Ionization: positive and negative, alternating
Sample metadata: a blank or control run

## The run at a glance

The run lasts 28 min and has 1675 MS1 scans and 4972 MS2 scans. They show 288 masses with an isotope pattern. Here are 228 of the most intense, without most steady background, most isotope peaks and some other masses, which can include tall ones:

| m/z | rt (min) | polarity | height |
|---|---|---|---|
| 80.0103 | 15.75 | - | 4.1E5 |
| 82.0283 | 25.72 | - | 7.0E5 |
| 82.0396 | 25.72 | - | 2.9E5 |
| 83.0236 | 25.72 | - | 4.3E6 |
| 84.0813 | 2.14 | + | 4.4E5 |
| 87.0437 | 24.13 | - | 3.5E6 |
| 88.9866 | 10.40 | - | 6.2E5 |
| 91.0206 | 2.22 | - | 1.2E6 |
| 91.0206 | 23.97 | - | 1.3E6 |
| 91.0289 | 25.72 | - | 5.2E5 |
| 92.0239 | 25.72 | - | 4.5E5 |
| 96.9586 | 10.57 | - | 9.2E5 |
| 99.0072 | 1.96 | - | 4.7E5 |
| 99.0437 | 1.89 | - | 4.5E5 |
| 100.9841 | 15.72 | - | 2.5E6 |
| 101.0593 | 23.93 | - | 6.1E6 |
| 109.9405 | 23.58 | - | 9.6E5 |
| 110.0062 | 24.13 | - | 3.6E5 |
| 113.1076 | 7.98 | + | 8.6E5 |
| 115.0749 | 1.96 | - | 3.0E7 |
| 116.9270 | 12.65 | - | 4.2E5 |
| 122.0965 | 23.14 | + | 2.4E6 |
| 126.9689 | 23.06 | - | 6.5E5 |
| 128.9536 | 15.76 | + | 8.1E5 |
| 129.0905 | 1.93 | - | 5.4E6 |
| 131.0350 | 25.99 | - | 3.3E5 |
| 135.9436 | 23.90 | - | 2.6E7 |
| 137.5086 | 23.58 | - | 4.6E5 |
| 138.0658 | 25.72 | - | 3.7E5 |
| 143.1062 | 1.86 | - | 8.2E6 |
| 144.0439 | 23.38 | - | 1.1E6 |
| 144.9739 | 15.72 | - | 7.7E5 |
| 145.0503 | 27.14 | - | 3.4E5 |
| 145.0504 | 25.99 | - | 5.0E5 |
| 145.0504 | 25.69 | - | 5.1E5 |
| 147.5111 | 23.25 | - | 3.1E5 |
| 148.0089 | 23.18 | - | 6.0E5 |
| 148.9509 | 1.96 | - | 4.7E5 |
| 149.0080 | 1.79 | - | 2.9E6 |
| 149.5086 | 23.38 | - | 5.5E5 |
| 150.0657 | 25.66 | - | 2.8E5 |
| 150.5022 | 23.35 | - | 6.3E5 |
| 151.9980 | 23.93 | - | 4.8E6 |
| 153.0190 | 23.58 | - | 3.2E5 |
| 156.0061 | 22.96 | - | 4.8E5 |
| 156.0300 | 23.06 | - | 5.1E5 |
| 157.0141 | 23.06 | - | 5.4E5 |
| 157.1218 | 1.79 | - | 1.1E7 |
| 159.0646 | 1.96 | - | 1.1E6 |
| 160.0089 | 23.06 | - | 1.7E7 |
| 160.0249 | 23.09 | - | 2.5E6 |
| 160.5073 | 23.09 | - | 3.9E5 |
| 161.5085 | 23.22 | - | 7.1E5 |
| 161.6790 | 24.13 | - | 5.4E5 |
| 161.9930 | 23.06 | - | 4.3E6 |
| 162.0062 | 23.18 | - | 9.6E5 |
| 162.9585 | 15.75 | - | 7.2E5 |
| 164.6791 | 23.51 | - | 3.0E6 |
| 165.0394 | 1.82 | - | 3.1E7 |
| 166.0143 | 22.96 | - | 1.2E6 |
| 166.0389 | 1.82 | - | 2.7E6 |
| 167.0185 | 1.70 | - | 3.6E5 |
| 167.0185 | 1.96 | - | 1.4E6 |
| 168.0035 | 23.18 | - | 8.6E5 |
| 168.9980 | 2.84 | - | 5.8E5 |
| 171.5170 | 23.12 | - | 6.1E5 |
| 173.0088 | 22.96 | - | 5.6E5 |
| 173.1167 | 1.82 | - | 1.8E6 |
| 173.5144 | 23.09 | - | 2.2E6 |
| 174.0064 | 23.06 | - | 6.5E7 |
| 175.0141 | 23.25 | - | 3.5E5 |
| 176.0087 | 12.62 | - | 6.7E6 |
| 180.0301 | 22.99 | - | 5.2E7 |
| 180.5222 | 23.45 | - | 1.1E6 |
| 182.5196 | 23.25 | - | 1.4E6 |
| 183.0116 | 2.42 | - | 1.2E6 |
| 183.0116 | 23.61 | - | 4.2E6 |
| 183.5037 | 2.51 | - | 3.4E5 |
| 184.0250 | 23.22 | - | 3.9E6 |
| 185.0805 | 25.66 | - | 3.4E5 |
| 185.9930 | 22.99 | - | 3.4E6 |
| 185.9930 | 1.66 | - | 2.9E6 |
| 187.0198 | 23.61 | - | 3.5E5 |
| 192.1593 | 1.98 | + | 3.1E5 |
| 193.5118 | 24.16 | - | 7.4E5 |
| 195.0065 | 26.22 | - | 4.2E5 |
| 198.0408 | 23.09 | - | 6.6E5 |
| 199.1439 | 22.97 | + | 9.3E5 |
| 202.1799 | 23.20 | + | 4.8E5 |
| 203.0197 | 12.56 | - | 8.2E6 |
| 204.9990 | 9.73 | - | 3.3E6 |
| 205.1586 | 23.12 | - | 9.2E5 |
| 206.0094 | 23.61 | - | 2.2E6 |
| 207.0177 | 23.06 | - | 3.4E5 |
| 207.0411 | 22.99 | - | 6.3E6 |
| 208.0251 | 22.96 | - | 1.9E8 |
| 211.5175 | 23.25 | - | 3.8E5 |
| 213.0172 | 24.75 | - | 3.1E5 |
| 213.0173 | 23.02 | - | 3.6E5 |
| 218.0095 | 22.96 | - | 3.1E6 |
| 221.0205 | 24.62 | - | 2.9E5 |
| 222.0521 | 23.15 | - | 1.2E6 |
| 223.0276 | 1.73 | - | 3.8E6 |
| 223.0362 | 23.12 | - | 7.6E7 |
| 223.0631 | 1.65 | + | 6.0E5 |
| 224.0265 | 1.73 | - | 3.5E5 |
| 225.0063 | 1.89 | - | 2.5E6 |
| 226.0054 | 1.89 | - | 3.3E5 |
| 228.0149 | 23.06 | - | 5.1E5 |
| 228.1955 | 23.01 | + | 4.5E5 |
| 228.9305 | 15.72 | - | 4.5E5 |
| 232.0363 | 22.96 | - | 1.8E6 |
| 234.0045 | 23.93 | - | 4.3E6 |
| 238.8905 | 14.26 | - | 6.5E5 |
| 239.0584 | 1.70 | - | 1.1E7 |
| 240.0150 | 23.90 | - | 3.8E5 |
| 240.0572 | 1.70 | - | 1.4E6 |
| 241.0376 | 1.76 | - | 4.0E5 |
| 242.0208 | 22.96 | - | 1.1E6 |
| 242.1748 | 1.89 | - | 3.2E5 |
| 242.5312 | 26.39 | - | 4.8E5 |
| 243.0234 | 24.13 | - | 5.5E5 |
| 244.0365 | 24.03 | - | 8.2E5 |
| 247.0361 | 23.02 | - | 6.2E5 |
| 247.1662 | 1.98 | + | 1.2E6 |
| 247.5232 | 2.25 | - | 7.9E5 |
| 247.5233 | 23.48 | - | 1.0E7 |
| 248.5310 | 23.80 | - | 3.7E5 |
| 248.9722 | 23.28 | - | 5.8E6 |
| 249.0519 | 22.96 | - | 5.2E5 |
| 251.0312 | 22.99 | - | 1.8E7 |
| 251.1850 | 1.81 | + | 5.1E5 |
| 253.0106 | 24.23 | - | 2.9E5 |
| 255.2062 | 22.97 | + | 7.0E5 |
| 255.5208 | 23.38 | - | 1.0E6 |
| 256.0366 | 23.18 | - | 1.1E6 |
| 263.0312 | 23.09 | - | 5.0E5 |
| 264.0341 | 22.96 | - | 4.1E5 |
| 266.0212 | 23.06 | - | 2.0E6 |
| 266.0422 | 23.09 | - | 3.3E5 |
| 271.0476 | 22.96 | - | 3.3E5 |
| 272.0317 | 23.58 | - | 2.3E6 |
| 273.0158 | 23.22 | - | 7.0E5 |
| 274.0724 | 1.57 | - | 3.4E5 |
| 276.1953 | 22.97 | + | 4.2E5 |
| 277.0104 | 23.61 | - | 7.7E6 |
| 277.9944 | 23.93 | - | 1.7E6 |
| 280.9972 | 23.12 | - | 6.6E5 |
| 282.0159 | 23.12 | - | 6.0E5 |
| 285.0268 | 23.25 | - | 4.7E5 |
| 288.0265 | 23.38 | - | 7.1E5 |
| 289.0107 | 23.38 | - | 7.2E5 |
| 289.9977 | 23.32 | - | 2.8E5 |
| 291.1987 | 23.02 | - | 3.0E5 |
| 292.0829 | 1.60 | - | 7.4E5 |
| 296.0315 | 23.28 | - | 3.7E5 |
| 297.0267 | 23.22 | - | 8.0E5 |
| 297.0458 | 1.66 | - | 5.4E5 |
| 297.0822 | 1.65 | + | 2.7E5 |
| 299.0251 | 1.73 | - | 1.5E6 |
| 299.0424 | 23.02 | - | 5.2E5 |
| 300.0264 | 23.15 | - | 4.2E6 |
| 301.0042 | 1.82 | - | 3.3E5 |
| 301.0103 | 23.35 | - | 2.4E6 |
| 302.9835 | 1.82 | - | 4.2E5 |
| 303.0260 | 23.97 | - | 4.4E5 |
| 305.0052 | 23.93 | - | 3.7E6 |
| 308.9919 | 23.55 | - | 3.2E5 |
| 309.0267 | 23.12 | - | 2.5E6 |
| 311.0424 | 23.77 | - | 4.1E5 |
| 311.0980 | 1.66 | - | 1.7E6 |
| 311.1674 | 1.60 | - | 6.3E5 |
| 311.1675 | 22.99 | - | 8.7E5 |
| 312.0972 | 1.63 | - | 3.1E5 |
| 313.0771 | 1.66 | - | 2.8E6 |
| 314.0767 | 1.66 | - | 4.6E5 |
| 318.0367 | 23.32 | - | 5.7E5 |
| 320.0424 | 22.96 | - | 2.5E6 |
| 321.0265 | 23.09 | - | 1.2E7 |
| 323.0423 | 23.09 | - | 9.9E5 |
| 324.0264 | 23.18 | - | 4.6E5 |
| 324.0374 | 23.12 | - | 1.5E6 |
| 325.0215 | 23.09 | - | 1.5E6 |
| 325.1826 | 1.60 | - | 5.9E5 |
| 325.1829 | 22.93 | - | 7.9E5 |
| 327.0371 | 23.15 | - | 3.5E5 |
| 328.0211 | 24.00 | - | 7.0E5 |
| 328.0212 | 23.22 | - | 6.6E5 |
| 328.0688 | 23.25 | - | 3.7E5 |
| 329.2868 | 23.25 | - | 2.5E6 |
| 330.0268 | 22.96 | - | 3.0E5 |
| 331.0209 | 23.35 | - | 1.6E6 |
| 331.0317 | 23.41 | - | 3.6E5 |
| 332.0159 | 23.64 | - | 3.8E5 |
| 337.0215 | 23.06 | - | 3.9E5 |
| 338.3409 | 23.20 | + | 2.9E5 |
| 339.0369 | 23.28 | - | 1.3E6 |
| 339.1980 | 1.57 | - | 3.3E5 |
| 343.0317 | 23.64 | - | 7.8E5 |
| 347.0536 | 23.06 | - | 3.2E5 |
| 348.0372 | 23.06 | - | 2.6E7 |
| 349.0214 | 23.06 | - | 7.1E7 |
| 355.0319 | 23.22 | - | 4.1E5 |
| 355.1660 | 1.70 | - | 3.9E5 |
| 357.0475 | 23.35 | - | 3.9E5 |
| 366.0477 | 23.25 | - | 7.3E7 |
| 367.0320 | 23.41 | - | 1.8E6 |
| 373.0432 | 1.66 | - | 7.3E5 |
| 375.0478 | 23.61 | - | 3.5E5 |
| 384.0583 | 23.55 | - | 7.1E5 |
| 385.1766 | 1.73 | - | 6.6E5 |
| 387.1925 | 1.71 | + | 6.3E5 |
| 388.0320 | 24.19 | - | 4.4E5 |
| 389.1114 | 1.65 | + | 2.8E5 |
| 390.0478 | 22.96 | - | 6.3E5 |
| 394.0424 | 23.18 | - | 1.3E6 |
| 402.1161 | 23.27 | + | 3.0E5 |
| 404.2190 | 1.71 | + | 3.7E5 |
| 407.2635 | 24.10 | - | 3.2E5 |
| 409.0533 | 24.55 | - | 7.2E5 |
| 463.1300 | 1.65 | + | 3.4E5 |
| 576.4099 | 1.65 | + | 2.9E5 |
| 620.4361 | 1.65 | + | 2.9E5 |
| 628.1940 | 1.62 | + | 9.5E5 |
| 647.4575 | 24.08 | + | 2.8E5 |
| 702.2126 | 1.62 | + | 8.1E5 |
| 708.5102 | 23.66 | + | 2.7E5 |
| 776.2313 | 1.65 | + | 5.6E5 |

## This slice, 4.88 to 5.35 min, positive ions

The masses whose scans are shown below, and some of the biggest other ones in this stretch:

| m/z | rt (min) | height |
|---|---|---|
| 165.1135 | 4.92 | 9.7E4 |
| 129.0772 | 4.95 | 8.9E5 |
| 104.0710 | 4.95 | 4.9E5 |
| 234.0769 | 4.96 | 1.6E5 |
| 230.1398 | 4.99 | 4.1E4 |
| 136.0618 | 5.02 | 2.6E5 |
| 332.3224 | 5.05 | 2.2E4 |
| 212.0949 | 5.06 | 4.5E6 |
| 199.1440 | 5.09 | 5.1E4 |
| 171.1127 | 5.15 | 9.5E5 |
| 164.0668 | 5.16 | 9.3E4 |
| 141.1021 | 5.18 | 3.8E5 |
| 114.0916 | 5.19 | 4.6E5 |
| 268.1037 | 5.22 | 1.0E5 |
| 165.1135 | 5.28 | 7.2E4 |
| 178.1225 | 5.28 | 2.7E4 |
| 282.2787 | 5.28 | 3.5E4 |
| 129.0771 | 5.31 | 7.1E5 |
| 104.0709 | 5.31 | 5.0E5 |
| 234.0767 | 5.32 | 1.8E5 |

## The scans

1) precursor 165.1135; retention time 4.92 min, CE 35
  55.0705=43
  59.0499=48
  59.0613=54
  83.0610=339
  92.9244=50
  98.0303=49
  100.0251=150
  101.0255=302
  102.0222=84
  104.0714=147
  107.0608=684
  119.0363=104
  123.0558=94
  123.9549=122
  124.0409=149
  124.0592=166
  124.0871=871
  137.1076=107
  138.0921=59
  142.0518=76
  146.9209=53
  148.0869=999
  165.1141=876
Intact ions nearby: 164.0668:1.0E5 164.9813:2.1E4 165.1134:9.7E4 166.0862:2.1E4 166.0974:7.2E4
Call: The ion is C8H13N4+. This scan alone may not settle the call. Estimated probability 0.98.
Annotated peaks: 165.1141: C8H13N4+ precursor; 148.0869: C8H10N3+ (NH3 lost); 124.0871: C6H10N3+ (C2H3N lost); 107.0608: C6H7N2+ (C2H6N2 lost); 83.0610: C4H7N2+ (C4H6N2 lost); 59.0613: C2H7N2+ (C6H6N2 lost)

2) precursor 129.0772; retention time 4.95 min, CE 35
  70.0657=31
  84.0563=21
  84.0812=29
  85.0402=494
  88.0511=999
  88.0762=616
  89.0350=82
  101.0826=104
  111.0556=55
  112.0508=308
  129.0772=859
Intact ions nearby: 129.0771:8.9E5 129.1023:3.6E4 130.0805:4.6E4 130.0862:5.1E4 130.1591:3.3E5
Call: The ion is C4H9N4O+. Estimated probability 0.96. Class: Carboxylic acids and derivatives.
Annotated peaks: 129.0772: C4H9N4O+ precursor; 112.0508: C4H6N3O+ (NH3 lost); 85.0402: C3H5N2O+ (CH4N2 lost)

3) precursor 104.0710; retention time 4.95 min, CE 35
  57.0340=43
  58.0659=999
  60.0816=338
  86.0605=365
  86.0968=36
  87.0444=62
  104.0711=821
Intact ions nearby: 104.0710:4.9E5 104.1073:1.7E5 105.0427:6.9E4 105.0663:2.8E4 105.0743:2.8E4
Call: The ion is C4H10NO2+. Estimated probability 1.00.
Annotated peaks: 104.0711: C4H10NO2+ precursor; 87.0444: C4H7O2+ (NH3 lost); 86.0605: C4H8NO+ (H2O lost); 60.0816: C3H10N+ (CO2 lost); 58.0659: C3H8N+ (CH2O2 lost); 57.0340: C3H5O+ (CH5NO lost)

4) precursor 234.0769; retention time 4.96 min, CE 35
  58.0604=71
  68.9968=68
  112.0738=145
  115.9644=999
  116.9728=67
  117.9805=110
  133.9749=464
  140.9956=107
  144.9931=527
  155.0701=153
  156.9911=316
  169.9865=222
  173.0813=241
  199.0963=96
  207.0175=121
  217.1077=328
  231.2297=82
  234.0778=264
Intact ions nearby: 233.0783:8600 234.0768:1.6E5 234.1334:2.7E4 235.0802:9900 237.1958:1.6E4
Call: Best ion formula, uncertain: C7H17NNaO4S+. Another ion of the same compound would help confirm this. Some main peaks are unassigned, so the spectrum may be mixed.

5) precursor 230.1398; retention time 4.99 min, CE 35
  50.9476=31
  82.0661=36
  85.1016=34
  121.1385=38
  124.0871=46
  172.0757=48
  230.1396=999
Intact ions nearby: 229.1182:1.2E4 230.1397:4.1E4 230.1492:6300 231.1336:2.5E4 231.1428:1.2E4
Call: Best ion formula, uncertain: C11H20NO4+. Another ion of the same compound would help confirm this.

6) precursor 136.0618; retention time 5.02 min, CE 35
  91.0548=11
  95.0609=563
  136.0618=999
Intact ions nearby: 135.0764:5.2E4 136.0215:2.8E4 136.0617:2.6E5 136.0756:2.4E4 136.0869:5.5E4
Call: The ion is C4H10NO4+. Possibly formed in the source.

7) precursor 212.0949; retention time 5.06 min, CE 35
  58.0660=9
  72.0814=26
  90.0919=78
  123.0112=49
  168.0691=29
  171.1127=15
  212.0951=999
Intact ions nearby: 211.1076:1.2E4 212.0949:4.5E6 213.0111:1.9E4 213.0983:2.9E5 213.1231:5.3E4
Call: The ion is C7H18NO4S+. Estimated probability 1.00. Class: Organic sulfonic acids and derivatives.
Annotated peaks: 212.0951: C7H18NO4S+ precursor; 168.0691: C5H14NO3S+ (C2H4O lost); 123.0112: C3H7O3S+ (C4H11NO lost); 90.0919: C4H12NO+ (C3H6O3S lost); 72.0814: C4H10N+ (C3H8O4S lost); 58.0660: C3H8N+ (C4H10O4S lost)

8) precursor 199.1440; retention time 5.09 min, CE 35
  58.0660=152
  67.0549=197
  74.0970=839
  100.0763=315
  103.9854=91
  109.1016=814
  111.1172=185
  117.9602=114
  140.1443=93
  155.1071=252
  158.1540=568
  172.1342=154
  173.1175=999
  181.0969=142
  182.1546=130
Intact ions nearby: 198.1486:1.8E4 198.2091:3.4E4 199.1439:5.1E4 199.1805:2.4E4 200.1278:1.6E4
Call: The ion is C10H19N2O2+. Estimated probability 0.96.
Annotated peaks: 172.1342: C9H18NO2+ (HCN lost); 155.1071: C9H15O2+ (CH4N2 lost); 140.1443: C9H18N+ (CHNO2 lost); 111.1172: C8H15+ (C2H4N2O2 lost); 109.1016: C8H13+ (C2H6N2O2 lost); 100.0763: C5H10NO+ (C5H9NO lost); 74.0970: C4H12N+ (C6H7NO2 lost); 67.0549: C5H7+ (C5H12N2O2 lost); 58.0660: C3H8N+ (C7H11NO2 lost)

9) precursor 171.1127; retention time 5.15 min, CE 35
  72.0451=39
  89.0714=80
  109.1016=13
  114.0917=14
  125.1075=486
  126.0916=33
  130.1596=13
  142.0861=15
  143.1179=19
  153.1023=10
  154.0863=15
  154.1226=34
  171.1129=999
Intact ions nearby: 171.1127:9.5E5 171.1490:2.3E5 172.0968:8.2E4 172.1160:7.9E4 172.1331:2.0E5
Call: The ion is C8H15N2O2+. Estimated probability 0.99.
Annotated peaks: 171.1129: C8H15N2O2+ precursor; 126.0916: C7H12NO+ (CH3NO lost); 125.1075: C7H13N2+ (CH2O2 lost); 89.0714: C3H9N2O+ (C5H6O lost); 72.0451: C3H6NO+ (C5H9NO lost)

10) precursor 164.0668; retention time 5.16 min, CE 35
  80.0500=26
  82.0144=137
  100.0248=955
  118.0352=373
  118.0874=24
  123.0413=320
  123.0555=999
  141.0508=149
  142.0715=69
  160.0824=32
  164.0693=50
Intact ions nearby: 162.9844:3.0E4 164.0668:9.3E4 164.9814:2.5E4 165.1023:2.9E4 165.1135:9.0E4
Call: Probably not a sample metabolite as such: magnesium adduct ion, MgC6H10N3O+. Estimated probability 0.56.

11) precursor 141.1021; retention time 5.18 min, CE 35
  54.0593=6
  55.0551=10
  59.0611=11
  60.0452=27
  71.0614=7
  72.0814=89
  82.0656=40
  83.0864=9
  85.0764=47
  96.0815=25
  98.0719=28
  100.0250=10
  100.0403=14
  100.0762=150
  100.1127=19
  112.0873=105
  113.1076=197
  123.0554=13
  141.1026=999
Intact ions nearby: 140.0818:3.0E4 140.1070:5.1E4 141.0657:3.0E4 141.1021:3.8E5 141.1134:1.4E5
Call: The ion is C7H13N2O+. Estimated probability 0.99.
Annotated peaks: 141.1026: C7H13N2O+ precursor; 113.1076: C6H13N2+ (CO lost); 100.0762: C5H10NO+ (C2H3N lost); 96.0815: C6H10N+ (CH3NO lost); 85.0764: C4H9N2+ (C3H4O lost); 83.0864: C6H11+ (CH2N2O lost); 82.0656: C5H8N+ (C2H5NO lost); 72.0814: C4H10N+ (C3H3NO lost); 60.0452: C2H6NO+ (C5H7N lost); 59.0611: C2H7N2+ (C5H6O lost); 55.0551: C4H7+ (C3H6N2O lost)

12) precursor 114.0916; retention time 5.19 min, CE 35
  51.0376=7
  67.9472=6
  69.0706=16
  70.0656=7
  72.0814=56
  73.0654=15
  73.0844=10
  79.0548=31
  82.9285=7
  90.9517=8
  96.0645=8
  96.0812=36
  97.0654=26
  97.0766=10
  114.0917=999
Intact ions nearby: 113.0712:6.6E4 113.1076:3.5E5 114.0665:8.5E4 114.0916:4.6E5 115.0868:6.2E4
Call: The ion is C6H12NO+. Estimated probability 1.00.
Annotated peaks: 114.0917: C6H12NO+ precursor; 97.0654: C6H9O+ (NH3 lost); 96.0812: C6H10N+ (H2O lost); 79.0548: C6H7+ (H2O + NH3 lost); 73.0654: C4H9O+ (C2H3N lost); 72.0814: C4H10N+ (C2H2O lost); 70.0656: C4H8N+ (C2H4O lost); 69.0706: C5H9+ (CH3NO lost)

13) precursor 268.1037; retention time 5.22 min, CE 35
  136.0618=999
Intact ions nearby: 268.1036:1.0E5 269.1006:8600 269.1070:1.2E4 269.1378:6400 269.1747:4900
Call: Best ion formula, uncertain: C10H14N5O4+. Estimated probability 0.56.
Chance of each structure for C10H13N5O4 [M+H]+: Adenosine, Nc1ncnc2c1ncn2C1OC(CO)C(O)C1O, p=0.34; something else, p=0.66

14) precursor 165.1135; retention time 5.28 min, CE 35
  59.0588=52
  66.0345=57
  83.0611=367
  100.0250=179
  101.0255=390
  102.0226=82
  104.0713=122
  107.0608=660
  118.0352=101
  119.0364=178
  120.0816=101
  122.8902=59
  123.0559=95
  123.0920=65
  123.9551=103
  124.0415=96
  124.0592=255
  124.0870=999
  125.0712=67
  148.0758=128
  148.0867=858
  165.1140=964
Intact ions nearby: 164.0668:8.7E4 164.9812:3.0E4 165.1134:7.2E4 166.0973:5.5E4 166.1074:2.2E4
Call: The ion is C8H13N4+. Estimated probability 1.00.
Annotated peaks: 165.1140: C8H13N4+ precursor; 148.0867: C8H10N3+ (NH3 lost); 124.0870: C6H10N3+ (C2H3N lost); 123.0920: C7H11N2+ (CH2N2 lost); 107.0608: C6H7N2+ (C2H6N2 lost); 83.0611: C4H7N2+ (C4H6N2 lost); 66.0345: C4H4N+ (C4H9N3 lost)

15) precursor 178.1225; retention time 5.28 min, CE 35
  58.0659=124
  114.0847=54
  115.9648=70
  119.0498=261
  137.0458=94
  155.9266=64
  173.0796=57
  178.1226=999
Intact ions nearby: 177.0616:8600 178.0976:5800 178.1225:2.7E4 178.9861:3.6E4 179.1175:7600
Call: Precursor loses C3H9N to 119.0498. Fragments with one fitting formula: 58.0659 C3H8N+.

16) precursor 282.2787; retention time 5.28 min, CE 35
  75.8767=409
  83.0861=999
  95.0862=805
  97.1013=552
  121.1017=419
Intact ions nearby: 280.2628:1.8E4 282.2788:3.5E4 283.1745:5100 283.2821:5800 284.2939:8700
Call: The ion is C18H36NO+. Estimated probability 1.00.
Annotated peaks: 121.1017: C9H13+; 97.1013: C7H13+ (C11H23NO lost); 95.0862: C7H11+ (C11H25NO lost); 83.0861: C6H11+ (C12H25NO lost)

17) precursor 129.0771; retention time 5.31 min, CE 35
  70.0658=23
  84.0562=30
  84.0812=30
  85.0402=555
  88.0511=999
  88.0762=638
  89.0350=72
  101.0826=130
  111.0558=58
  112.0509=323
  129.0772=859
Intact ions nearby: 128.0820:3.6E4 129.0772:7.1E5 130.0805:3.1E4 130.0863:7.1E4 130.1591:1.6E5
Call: The ion is C4H9N4O+. Estimated probability 0.96. Class: Carboxylic acids and derivatives.
Annotated peaks: 129.0772: C4H9N4O+ precursor; 112.0509: C4H6N3O+ (NH3 lost); 85.0402: C3H5N2O+ (CH4N2 lost)

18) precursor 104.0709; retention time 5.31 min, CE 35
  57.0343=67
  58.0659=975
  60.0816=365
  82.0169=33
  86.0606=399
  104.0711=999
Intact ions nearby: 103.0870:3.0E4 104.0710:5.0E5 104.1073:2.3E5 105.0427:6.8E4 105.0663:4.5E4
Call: Tentatively 3-aminoisobutanoic acid, CC(CN)C(=O)O or a related isomer (C4H9NO2, [M+H]+). Estimated probability 0.57.
Chance of each structure for C4H9NO2 [M+H]+: 3-aminoisobutanoic acid, CC(CN)C(=O)O, p=0.34; something else, p=0.66
Annotated peaks: 104.0711: C4H10NO2+ precursor; 86.0606: C4H8NO+ (H2O lost); 60.0816: C3H10N+ (CO2 lost); 58.0659: C3H8N+ (CH2O2 lost); 57.0343: C3H5O+ (CH5NO lost)

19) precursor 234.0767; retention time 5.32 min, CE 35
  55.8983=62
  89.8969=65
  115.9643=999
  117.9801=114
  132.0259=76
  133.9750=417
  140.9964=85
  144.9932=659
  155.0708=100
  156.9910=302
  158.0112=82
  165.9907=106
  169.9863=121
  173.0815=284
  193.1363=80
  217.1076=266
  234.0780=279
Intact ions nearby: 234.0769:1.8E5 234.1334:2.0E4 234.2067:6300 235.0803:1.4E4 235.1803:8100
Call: Best ion formula, uncertain: C7H17NNaO4S+. Another ion of the same compound would help confirm this. Some main peaks are unassigned, so the spectrum may be mixed.

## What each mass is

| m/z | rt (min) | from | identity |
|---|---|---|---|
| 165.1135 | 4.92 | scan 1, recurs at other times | probably C8H13N4+ (perhaps background, or a peak's tail) |
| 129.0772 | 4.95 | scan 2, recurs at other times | C4H9N4O+ (perhaps background, or a peak's tail) |
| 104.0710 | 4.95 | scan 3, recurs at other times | C4H10NO2+ (perhaps background, or a peak's tail) |
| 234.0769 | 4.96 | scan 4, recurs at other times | tentatively C7H17NNaO4S+ (the spectrum may be mixed) (perhaps background, or a peak's tail) |
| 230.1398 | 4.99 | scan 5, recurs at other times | tentatively C11H20NO4+ (perhaps background, or a peak's tail) |
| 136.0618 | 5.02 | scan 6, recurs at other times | probably C4H10NO4+ (perhaps background, or a peak's tail) |
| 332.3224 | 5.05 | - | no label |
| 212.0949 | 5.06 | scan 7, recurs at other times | C7H18NO4S+ (perhaps background, or a peak's tail) |
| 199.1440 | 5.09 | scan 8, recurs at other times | C10H19N2O2+ (perhaps background, or a peak's tail) |
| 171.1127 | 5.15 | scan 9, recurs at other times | C8H15N2O2+ (perhaps background, or a peak's tail) |
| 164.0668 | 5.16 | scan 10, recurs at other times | probably a magnesium adduct ion (perhaps background, or a peak's tail) |
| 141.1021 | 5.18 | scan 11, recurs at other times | C7H13N2O+ (perhaps background, or a peak's tail) |
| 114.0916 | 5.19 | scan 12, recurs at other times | C6H12NO+ (perhaps background, or a peak's tail) |
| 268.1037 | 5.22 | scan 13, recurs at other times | tentatively C10H14N5O4+ (perhaps background, or a peak's tail) |
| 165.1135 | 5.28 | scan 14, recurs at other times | C8H13N4+ (perhaps background, or a peak's tail) |
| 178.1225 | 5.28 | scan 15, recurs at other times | no label (perhaps background, or a peak's tail) |
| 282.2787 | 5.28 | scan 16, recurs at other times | C18H36NO+ (perhaps background, or a peak's tail) |
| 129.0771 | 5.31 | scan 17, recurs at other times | C4H9N4O+ (perhaps background, or a peak's tail) |
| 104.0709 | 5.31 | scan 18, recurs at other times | tentatively 3-aminoisobutanoic acid or an isomer, C4H9NO2 [M+H]+ (perhaps background, or a peak's tail) |
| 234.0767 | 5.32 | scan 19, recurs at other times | tentatively C7H17NNaO4S+ (the spectrum may be mixed) (perhaps background, or a peak's tail) |